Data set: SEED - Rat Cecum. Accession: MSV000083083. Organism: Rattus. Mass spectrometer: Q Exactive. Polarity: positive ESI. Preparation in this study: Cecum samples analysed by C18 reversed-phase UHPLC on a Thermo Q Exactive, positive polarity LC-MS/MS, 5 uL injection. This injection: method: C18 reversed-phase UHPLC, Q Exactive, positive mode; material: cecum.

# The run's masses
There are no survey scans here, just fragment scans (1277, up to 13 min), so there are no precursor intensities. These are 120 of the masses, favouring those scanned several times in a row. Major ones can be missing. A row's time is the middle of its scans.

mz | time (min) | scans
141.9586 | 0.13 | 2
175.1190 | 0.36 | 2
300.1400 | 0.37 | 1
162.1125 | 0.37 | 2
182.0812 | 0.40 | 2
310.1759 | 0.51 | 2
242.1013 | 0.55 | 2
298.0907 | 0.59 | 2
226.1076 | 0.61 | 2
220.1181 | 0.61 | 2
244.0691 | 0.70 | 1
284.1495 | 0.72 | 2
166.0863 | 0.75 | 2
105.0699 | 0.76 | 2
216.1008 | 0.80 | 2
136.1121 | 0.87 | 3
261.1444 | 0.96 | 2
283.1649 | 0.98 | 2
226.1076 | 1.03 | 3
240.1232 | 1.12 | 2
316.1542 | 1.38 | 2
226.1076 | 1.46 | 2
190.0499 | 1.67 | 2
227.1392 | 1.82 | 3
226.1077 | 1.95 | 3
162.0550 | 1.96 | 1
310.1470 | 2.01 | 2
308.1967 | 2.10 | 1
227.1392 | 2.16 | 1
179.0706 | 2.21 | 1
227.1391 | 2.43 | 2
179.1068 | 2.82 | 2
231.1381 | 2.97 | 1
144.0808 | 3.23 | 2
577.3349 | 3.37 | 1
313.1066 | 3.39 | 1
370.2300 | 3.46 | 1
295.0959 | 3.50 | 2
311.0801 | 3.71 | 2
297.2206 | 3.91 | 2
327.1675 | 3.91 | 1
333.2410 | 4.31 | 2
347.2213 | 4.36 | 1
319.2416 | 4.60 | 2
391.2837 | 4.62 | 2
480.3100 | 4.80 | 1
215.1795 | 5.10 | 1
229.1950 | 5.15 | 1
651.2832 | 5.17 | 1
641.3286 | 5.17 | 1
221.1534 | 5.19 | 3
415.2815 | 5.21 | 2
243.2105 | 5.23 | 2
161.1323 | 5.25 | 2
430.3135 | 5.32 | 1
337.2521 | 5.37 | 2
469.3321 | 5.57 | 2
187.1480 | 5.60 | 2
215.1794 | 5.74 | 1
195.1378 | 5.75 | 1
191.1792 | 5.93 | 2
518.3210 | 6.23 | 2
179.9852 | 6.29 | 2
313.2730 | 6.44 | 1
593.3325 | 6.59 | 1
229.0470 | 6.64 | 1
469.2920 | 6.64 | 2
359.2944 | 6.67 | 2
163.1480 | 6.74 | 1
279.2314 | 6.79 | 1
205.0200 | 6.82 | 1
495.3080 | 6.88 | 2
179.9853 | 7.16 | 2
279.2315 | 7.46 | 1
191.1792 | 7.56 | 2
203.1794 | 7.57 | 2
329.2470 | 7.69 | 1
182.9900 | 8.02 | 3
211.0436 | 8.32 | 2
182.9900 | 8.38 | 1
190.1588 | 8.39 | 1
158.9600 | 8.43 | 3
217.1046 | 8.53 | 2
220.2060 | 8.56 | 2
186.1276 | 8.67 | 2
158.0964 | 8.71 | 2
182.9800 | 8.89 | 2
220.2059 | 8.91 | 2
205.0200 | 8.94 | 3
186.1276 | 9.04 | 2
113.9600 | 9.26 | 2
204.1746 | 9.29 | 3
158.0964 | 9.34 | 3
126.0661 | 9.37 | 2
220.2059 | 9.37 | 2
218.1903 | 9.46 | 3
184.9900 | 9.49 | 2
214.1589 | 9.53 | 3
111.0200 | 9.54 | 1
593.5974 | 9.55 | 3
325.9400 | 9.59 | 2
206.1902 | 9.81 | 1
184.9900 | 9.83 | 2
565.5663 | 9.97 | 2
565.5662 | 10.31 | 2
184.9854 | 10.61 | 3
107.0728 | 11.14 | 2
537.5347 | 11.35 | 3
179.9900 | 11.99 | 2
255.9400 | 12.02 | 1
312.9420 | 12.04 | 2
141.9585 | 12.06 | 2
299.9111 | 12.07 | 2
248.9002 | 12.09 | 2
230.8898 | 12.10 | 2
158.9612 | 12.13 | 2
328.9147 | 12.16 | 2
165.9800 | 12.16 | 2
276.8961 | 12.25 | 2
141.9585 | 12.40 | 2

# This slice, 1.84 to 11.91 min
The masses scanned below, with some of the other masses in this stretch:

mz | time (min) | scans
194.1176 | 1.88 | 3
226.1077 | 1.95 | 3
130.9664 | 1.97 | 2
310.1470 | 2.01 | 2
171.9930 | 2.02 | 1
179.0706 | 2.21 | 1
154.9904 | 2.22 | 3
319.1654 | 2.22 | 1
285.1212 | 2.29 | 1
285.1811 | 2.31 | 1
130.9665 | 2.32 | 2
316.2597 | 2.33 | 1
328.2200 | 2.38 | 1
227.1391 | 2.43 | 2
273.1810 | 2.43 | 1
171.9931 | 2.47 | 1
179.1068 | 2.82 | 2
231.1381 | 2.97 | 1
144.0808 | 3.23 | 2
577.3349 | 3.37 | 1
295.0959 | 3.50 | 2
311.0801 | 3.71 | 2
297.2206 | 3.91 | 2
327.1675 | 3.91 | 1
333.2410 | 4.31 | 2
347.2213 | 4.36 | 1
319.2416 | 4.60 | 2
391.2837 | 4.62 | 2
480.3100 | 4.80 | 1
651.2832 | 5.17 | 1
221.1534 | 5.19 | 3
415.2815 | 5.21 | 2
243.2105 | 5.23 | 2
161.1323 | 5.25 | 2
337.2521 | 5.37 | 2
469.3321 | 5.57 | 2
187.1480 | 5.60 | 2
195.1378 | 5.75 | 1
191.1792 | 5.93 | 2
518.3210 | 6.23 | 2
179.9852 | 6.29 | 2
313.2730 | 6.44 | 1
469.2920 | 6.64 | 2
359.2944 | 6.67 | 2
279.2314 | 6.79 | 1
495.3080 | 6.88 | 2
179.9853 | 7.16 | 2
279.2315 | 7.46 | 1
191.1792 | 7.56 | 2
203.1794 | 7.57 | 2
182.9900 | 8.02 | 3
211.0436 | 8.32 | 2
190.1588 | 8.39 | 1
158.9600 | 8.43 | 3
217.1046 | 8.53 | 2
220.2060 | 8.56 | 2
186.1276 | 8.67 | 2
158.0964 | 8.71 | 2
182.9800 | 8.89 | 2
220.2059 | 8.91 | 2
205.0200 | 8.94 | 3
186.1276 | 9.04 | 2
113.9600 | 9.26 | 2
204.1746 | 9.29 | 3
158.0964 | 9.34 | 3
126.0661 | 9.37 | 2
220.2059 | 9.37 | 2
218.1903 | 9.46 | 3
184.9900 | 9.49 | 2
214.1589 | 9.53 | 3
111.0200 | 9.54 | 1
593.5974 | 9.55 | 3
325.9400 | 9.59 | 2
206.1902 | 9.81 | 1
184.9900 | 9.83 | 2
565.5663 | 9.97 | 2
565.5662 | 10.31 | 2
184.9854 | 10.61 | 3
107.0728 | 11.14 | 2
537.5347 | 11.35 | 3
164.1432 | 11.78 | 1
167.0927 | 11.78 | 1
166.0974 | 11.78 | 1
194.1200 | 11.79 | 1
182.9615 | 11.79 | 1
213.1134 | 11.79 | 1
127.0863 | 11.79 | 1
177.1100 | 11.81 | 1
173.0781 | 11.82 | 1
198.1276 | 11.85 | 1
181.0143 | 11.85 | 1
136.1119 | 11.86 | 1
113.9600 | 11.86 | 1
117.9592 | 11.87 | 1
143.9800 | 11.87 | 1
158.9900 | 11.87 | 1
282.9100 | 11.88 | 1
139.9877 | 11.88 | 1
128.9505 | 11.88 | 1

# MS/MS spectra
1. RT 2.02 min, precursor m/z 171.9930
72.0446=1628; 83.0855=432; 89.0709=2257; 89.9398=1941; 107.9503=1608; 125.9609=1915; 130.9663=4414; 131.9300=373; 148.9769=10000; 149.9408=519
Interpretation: Reads as inorganic or metal-containing ion.

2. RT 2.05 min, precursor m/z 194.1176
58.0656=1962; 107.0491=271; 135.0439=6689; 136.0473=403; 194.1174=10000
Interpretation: [M]+ of C11H16NO2; best candidate, uncertain: (4-carboxyphenyl)methyl-trimethylazanium, C[N+](C)(C)Cc1ccc(C(=O)O)cc1.
Peak formulas, by exact mass: 58.0656 C3H8N+; 107.0491 C7H7O+ (C4H9NO lost); 135.0439 C8H7O2+ (C3H9N lost); 194.1174 C11H16NO2+ (precursor)
Possible structures for C11H16NO2 [M]+ (probability): (4-carboxyphenyl)methyl-trimethylazanium, C[N+](C)(C)Cc1ccc(C(=O)O)cc1, p=58%; (3-carboxyphenyl)methyl-trimethylazanium, C[N+](C)(C)Cc1cccc(C(=O)O)c1, p=6%; not listed, p=36%

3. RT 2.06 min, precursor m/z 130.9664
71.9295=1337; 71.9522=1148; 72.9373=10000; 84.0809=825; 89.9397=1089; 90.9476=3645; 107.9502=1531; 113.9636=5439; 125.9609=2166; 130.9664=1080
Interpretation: Reads as inorganic or metal-containing ion.

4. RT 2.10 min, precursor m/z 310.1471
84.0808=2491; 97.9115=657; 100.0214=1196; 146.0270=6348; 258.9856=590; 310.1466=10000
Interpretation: Tentative composition C16H24NO3S+.
Peak formulas, by exact mass: 84.0808 C5H10N+; 100.0214 C4H6NS+; 146.0270 C5H8NO2S+; 310.1466 C16H24NO3S+ (precursor)

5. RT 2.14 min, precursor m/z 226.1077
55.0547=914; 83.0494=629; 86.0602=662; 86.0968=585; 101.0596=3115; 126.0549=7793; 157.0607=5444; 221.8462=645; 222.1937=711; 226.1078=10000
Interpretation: Tentative composition C11H16NO4+.
Peak formulas, by exact mass: 55.0547 C4H7+; 83.0494 C5H7O+; 86.0602 C4H8NO+; 86.0968 C5H12N+; 101.0596 C5H9O2+; 126.0549 C6H8NO2+; 226.1078 C11H16NO4+ (precursor)
Possible structures for C11H15NO4 [M+H]+ (probability): 5-(3-hydroxy-2-methyl-4-oxo-1-pyridinyl)pentanoic acid, Cc1c(O)c(=O)ccn1CCCCC(=O)O, p=35%; not listed, p=65%

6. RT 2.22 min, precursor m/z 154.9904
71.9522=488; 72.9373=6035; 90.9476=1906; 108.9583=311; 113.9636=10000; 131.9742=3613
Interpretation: Reads as inorganic or metal-containing ion.

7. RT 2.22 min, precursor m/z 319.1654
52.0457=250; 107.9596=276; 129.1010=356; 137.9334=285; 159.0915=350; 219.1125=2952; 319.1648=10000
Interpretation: Tentative composition C17H23N2O4+.
Peak formulas, by exact mass: 159.0915 C10H11N2+; 219.1125 C12H15N2O2+; 319.1648 C17H23N2O4+ (precursor)

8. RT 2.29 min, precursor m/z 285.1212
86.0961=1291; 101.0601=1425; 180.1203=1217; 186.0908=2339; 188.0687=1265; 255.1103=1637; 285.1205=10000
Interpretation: Ion C14H18N2NaO3+, likely [M+Na]+ of C14H18N2O3; structure open. A better scan would help confirm this.
Peak formulas, by exact mass: 86.0961 C5H12N+; 101.0601 C5H9O2+; 186.0908 C12H12NO+ (C2H6NNaO2 lost); 188.0687 C9H11NNaO2+ (C5H7NO lost); 255.1103 C13H16N2NaO2+ (CH2O lost); 285.1205 C14H18N2NaO3+ (precursor)

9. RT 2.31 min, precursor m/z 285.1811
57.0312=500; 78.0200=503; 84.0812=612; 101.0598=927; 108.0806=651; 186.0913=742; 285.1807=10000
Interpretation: Ion C14H25N2O4+, likely [M+H]+ of C14H24N2O4; structure open. A better scan would help confirm this.
Peak formulas, by exact mass: 84.0812 C5H10N+; 101.0598 C5H9O2+; 108.0806 C7H10N+; 186.0913 C12H12NO+; 285.1807 C14H25N2O4+ (precursor)

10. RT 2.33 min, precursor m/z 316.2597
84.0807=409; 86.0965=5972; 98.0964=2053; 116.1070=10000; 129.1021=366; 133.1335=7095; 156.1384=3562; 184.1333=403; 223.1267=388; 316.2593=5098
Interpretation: By mass alone: 156.1384 C9H18NO+, 133.1335 C6H17N2O+, 116.1070 C6H14NO+, 98.0964 C6H12N+, 86.0965 C5H12N+. Possible markers: 86.0965 (leucine or isoleucine immonium). Formula candidates: C16H34N3O3+, score 0.24.

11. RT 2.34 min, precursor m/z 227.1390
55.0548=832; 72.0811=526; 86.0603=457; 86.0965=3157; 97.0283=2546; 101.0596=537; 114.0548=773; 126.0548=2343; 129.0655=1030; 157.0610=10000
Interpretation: [M+H]+ of C11H18N2O3; best candidate, uncertain: pentobarbital, CCCC(C)C1(CC)C(=O)NC(=O)NC1=O.
Peak formulas, by exact mass: 55.0548 C4H7+; 72.0811 C4H10N+; 86.0603 C4H8NO+; 86.0965 C5H12N+; 97.0283 C5H5O2+; 101.0596 C5H9O2+; 114.0548 C5H8NO2+; 126.0548 C6H8NO2+; 129.0655 C5H9N2O2+ (C6H10O lost); 157.0610 C6H9N2O3+ (C5H10 lost)
Possible structures for C11H18N2O3 [M+H]+ (probability): pentobarbital, CCCC(C)C1(CC)C(=O)NC(=O)NC1=O, p=62%; Amobarbital, CCC1(CCC(C)C)C(=O)N=C(O)NC1=O, p=14%; 5-ethyl-5-pentan-3-yl-1,3-diazinane-2,4,6-trione, CCC(CC)C1(CC)C(=O)NC(=O)NC1=O, p=8%; not listed, p=16%

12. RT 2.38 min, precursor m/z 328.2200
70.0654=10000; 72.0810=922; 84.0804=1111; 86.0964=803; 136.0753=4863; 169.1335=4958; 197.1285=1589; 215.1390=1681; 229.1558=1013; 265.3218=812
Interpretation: Ion C16H30N3O4+, likely [M+H]+ of C16H29N3O4; structure open.
Peak formulas, by exact mass: 70.0654 C4H8N+; 72.0810 C4H10N+; 84.0804 C5H10N+; 86.0964 C5H12N+; 136.0753 C8H10NO+; 169.1335 C9H17N2O+; 197.1285 C10H17N2O2+; 215.1390 C10H19N2O3+
Possible structures for C16H29N3O4 [M+H]+ (probability): CCC(C)C(NC(=O)C1CCCN1C(=O)C(N)C(C)C)C(=O)O, p=5%; Diprotin B, CC(C)CC(NC(=O)C1CCCN1C(=O)C(N)C(C)C)C(=O)O, p=5%; Ile-Pro-Val, CCC(C)C(N)C(=O)N1CCCC1C(=O)NC(C(=O)O)C(C)C, p=5%; not listed, p=85%

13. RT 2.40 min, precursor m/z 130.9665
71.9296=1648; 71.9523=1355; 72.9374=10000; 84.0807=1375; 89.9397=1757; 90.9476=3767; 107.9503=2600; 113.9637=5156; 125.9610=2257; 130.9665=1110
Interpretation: Reads as inorganic or metal-containing ion.

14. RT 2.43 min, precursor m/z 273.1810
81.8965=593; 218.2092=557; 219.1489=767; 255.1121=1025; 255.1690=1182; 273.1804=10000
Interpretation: Tentative composition C13H25N2O4+.

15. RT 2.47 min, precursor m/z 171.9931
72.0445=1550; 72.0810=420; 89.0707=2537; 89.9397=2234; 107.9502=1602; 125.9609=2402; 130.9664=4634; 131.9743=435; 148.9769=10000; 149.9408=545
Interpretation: Reads as inorganic or metal-containing ion.

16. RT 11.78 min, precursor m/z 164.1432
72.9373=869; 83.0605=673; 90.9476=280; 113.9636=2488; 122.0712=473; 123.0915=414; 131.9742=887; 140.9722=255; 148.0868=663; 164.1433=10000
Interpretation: Reads as inorganic or metal-containing ion. A better scan would help confirm this.

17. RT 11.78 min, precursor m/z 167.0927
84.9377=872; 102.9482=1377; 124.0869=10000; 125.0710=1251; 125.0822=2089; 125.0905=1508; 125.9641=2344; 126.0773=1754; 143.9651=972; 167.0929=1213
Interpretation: Ion C7H11N4O+, likely [M+H]+ of C7H10N4O; structure open. Likely class: Organonitrogen compounds.
Peak formulas, by exact mass: 124.0869 C6H10N3+ (HNCO lost); 125.0710 C6H9N2O+ (CH2N2 lost); 125.0822 C5H9N4+ (C2H2O lost); 167.0929 C7H11N4O+ (precursor)
Possible structures for C7H10N4O [M+H]+ (probability): N-(2-amino-6-methylpyrimidin-4-yl)acetamide, CC(=O)Nc1cc(C)nc(N)n1, p=8%; CC(=O)Nc1nc(C)nc(C)n1 (in silico), p=7%; not listed, p=85%

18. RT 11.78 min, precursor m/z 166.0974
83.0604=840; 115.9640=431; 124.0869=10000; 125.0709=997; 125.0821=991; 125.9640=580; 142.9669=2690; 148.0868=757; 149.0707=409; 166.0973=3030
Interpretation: Ion C8H12N3O+, likely [M+H]+ of C8H11N3O; structure open.
Peak formulas, by exact mass: 83.0604 C4H7N2+ (C4H5NO lost); 124.0869 C6H10N3+ (C2H2O lost); 125.0709 C6H9N2O+ (C2H3N lost); 148.0868 C8H10N3+ (H2O lost); 149.0707 C8H9N2O+ (NH3 lost); 166.0973 C8H12N3O+ (precursor)
Possible structures for C8H11N3O [M+H]+ (probability): N-(2,5-dimethylpyrimidin-4-yl)acetamide, CC(=O)Nc1nc(C)ncc1C (in silico), p=9%; CC(=O)Nc1cnc(C)nc1C (in silico), p=4%; CC(=O)Nc1nc(C)cnc1C (in silico), p=4%; not listed, p=83%

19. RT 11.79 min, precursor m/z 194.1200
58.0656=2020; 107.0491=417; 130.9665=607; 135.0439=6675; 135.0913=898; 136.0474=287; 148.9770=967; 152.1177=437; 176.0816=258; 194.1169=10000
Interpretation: By mass alone: 58.0656 C3H8N+.

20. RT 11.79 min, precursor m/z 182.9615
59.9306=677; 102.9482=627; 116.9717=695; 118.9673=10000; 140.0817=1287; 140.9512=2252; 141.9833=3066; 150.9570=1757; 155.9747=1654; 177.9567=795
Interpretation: Reads as inorganic or metal-containing ion.

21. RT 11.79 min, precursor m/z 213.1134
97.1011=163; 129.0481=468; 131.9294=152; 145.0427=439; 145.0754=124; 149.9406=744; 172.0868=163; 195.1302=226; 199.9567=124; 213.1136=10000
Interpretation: Tentative composition C12H13N4+. A better scan would help confirm this.

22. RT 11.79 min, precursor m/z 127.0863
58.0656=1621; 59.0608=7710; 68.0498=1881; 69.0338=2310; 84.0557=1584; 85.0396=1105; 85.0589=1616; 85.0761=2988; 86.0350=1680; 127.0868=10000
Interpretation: Ion C6H11N2O+, likely [M+H]+ of C6H10N2O; structure open.
Peak formulas, by exact mass: 58.0656 C3H8N+ (C3H3NO lost); 59.0608 C2H7N2+ (C4H4O lost); 68.0498 C4H6N+ (C2H5NO lost); 69.0338 C4H5O+ (C2H6N2 lost); 85.0396 C3H5N2O+ (C3H6 lost); 85.0761 C4H9N2+ (C2H2O lost); 127.0868 C6H11N2O+ (precursor)
Possible structures for C6H10N2O [M+H]+ (probability): 2,4-dimethyl-4,5-dihydro-1H-pyrimidin-6-one, CC1=NC(C)CC(=O)N1, p=45%; 2-methyl-1,4,5,6-tetrahydro-1,3-diazepin-7-one, CC1=NCCCC(=O)N1, p=6%; not listed, p=49%

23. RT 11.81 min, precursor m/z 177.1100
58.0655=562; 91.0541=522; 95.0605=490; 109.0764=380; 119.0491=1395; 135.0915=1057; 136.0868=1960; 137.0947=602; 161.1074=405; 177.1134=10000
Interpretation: By mass alone: 109.0764 C6H9N2+, 95.0605 C5H7N2+, 58.0655 C3H8N+.

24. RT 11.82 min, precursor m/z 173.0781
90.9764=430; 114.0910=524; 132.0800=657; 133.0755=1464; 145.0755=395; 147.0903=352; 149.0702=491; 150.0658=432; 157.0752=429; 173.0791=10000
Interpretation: Reads as inorganic or metal-containing ion. A better scan would help confirm this.

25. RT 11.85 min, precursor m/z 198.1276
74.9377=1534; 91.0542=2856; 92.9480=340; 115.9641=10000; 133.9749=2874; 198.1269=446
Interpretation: Composition C14H16N+; not identified further. Some main peaks are unassigned, so the spectrum may be mixed.

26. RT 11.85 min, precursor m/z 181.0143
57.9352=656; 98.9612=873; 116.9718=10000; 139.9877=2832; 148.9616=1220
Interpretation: Reads as inorganic or metal-containing ion.

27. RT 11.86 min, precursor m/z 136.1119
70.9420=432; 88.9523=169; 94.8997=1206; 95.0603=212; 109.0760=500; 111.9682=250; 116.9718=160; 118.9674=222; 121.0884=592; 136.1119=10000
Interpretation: Tentative composition C9H14N+.

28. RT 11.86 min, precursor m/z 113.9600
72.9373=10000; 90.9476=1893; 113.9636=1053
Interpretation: Reads as inorganic or metal-containing ion.

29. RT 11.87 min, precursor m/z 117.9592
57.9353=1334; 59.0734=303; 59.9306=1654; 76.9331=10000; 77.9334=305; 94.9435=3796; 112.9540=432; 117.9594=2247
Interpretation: Reads as inorganic or metal-containing ion.

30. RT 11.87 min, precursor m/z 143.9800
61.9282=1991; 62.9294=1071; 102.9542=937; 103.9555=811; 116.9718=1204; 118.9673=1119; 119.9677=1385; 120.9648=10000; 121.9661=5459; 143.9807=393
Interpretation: Reads as inorganic or metal-containing ion.

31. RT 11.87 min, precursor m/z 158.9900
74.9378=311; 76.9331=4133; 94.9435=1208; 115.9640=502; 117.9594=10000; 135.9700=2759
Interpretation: Reads as inorganic or metal-containing ion.

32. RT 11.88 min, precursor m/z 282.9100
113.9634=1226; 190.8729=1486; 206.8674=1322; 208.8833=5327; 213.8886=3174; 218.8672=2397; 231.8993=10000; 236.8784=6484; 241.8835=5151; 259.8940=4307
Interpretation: Reads as inorganic or metal-containing ion.

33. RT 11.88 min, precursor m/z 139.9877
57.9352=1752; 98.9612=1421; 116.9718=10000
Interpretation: Reads as inorganic or metal-containing ion.

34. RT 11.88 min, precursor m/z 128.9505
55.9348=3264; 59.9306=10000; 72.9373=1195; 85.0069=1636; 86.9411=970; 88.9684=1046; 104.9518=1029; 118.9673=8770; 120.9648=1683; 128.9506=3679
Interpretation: Reads as inorganic or metal-containing ion.

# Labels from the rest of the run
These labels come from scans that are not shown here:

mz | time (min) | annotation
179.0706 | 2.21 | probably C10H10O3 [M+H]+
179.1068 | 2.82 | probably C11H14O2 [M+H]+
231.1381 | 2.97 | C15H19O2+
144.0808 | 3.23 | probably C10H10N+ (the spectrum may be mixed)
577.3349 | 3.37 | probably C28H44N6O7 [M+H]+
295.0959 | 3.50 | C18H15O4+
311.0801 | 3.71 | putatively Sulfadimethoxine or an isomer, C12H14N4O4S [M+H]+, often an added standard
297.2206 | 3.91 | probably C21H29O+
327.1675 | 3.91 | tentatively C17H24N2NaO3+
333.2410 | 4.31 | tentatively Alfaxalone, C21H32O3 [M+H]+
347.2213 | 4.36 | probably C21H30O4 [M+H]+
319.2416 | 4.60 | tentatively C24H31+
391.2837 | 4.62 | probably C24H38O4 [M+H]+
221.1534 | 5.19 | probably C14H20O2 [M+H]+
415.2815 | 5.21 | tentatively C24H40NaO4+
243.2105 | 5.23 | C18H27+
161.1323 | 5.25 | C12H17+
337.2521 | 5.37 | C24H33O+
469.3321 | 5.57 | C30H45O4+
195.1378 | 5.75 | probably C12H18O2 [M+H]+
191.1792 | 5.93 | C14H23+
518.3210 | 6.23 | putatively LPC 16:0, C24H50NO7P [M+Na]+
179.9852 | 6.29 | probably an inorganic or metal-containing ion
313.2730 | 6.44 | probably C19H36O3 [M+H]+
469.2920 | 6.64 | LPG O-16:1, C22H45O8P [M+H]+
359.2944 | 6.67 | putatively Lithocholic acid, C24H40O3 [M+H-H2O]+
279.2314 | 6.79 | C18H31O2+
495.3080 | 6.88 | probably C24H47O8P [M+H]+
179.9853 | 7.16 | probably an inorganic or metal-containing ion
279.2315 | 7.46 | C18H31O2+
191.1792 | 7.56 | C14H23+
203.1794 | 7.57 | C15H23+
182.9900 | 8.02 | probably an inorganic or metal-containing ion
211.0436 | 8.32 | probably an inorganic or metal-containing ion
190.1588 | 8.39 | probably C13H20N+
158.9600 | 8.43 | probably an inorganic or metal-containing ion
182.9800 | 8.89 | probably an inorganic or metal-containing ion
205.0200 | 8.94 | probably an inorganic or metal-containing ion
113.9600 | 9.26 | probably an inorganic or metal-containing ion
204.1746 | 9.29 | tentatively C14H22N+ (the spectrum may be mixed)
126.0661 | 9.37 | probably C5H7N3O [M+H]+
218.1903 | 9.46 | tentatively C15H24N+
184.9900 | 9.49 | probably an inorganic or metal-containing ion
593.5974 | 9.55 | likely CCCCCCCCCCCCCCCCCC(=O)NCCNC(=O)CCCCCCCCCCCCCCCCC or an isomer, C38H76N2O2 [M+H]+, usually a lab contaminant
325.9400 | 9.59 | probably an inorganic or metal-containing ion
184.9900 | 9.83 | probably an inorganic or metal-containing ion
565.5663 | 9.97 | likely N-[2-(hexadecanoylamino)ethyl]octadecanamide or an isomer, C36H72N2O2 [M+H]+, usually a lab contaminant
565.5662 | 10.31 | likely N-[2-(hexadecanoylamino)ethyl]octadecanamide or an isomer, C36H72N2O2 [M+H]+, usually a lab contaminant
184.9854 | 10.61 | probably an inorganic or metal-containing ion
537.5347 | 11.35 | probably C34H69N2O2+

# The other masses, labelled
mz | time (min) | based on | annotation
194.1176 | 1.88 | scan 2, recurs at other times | tentatively (4-carboxyphenyl)methyl-trimethylazanium, C11H16NO2 [M]+, usually a lab contaminant (perhaps background, or a peak's tail)
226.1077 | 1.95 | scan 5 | tentatively C11H16NO4+
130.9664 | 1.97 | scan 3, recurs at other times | probably an inorganic or metal-containing ion (perhaps background, or a peak's tail)
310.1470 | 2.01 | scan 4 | tentatively C16H24NO3S+
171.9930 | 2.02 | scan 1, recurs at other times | probably an inorganic or metal-containing ion (perhaps background, or a peak's tail)
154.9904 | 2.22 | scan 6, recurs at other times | probably an inorganic or metal-containing ion (perhaps background, or a peak's tail)
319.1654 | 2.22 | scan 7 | tentatively C17H23N2O4+
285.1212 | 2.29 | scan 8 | probably C14H18N2O3 [M+Na]+
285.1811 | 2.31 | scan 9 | probably C14H24N2O4 [M+H]+
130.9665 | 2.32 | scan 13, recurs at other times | probably an inorganic or metal-containing ion (perhaps background, or a peak's tail)
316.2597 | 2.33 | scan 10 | unknown
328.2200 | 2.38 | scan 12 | probably C16H29N3O4 [M+H]+
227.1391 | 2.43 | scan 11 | tentatively pentobarbital, C11H18N2O3 [M+H]+
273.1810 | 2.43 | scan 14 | tentatively C13H25N2O4+
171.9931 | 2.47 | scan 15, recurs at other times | probably an inorganic or metal-containing ion (perhaps background, or a peak's tail)
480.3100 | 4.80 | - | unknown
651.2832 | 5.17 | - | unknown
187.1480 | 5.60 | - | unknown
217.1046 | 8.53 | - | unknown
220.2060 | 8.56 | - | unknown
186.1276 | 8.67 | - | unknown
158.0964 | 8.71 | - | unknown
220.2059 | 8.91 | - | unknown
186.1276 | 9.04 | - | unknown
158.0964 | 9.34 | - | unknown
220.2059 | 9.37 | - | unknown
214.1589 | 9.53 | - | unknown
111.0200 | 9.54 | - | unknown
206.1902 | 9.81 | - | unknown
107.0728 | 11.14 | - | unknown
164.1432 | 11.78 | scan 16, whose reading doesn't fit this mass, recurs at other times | unknown (perhaps background, or a peak's tail)
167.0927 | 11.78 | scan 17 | probably C7H10N4O [M+H]+
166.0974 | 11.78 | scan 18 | probably C8H11N3O [M+H]+
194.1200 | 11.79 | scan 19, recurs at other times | unknown (perhaps background, or a peak's tail)
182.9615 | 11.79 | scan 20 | probably an inorganic or metal-containing ion
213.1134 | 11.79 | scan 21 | tentatively C12H13N4+
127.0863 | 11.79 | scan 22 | probably C6H10N2O [M+H]+
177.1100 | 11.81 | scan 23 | unknown
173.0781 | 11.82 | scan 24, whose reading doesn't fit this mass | unknown
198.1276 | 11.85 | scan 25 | probably C14H16N+ (the spectrum may be mixed)
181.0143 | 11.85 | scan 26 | probably an inorganic or metal-containing ion
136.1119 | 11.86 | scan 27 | tentatively C9H14N+
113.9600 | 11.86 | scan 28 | probably an inorganic or metal-containing ion
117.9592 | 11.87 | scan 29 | probably an inorganic or metal-containing ion
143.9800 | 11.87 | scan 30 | probably an inorganic or metal-containing ion
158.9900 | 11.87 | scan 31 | probably an inorganic or metal-containing ion
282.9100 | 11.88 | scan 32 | probably an inorganic or metal-containing ion
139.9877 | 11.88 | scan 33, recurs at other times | probably an inorganic or metal-containing ion (perhaps background, or a peak's tail)
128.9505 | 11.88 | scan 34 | probably an inorganic or metal-containing ion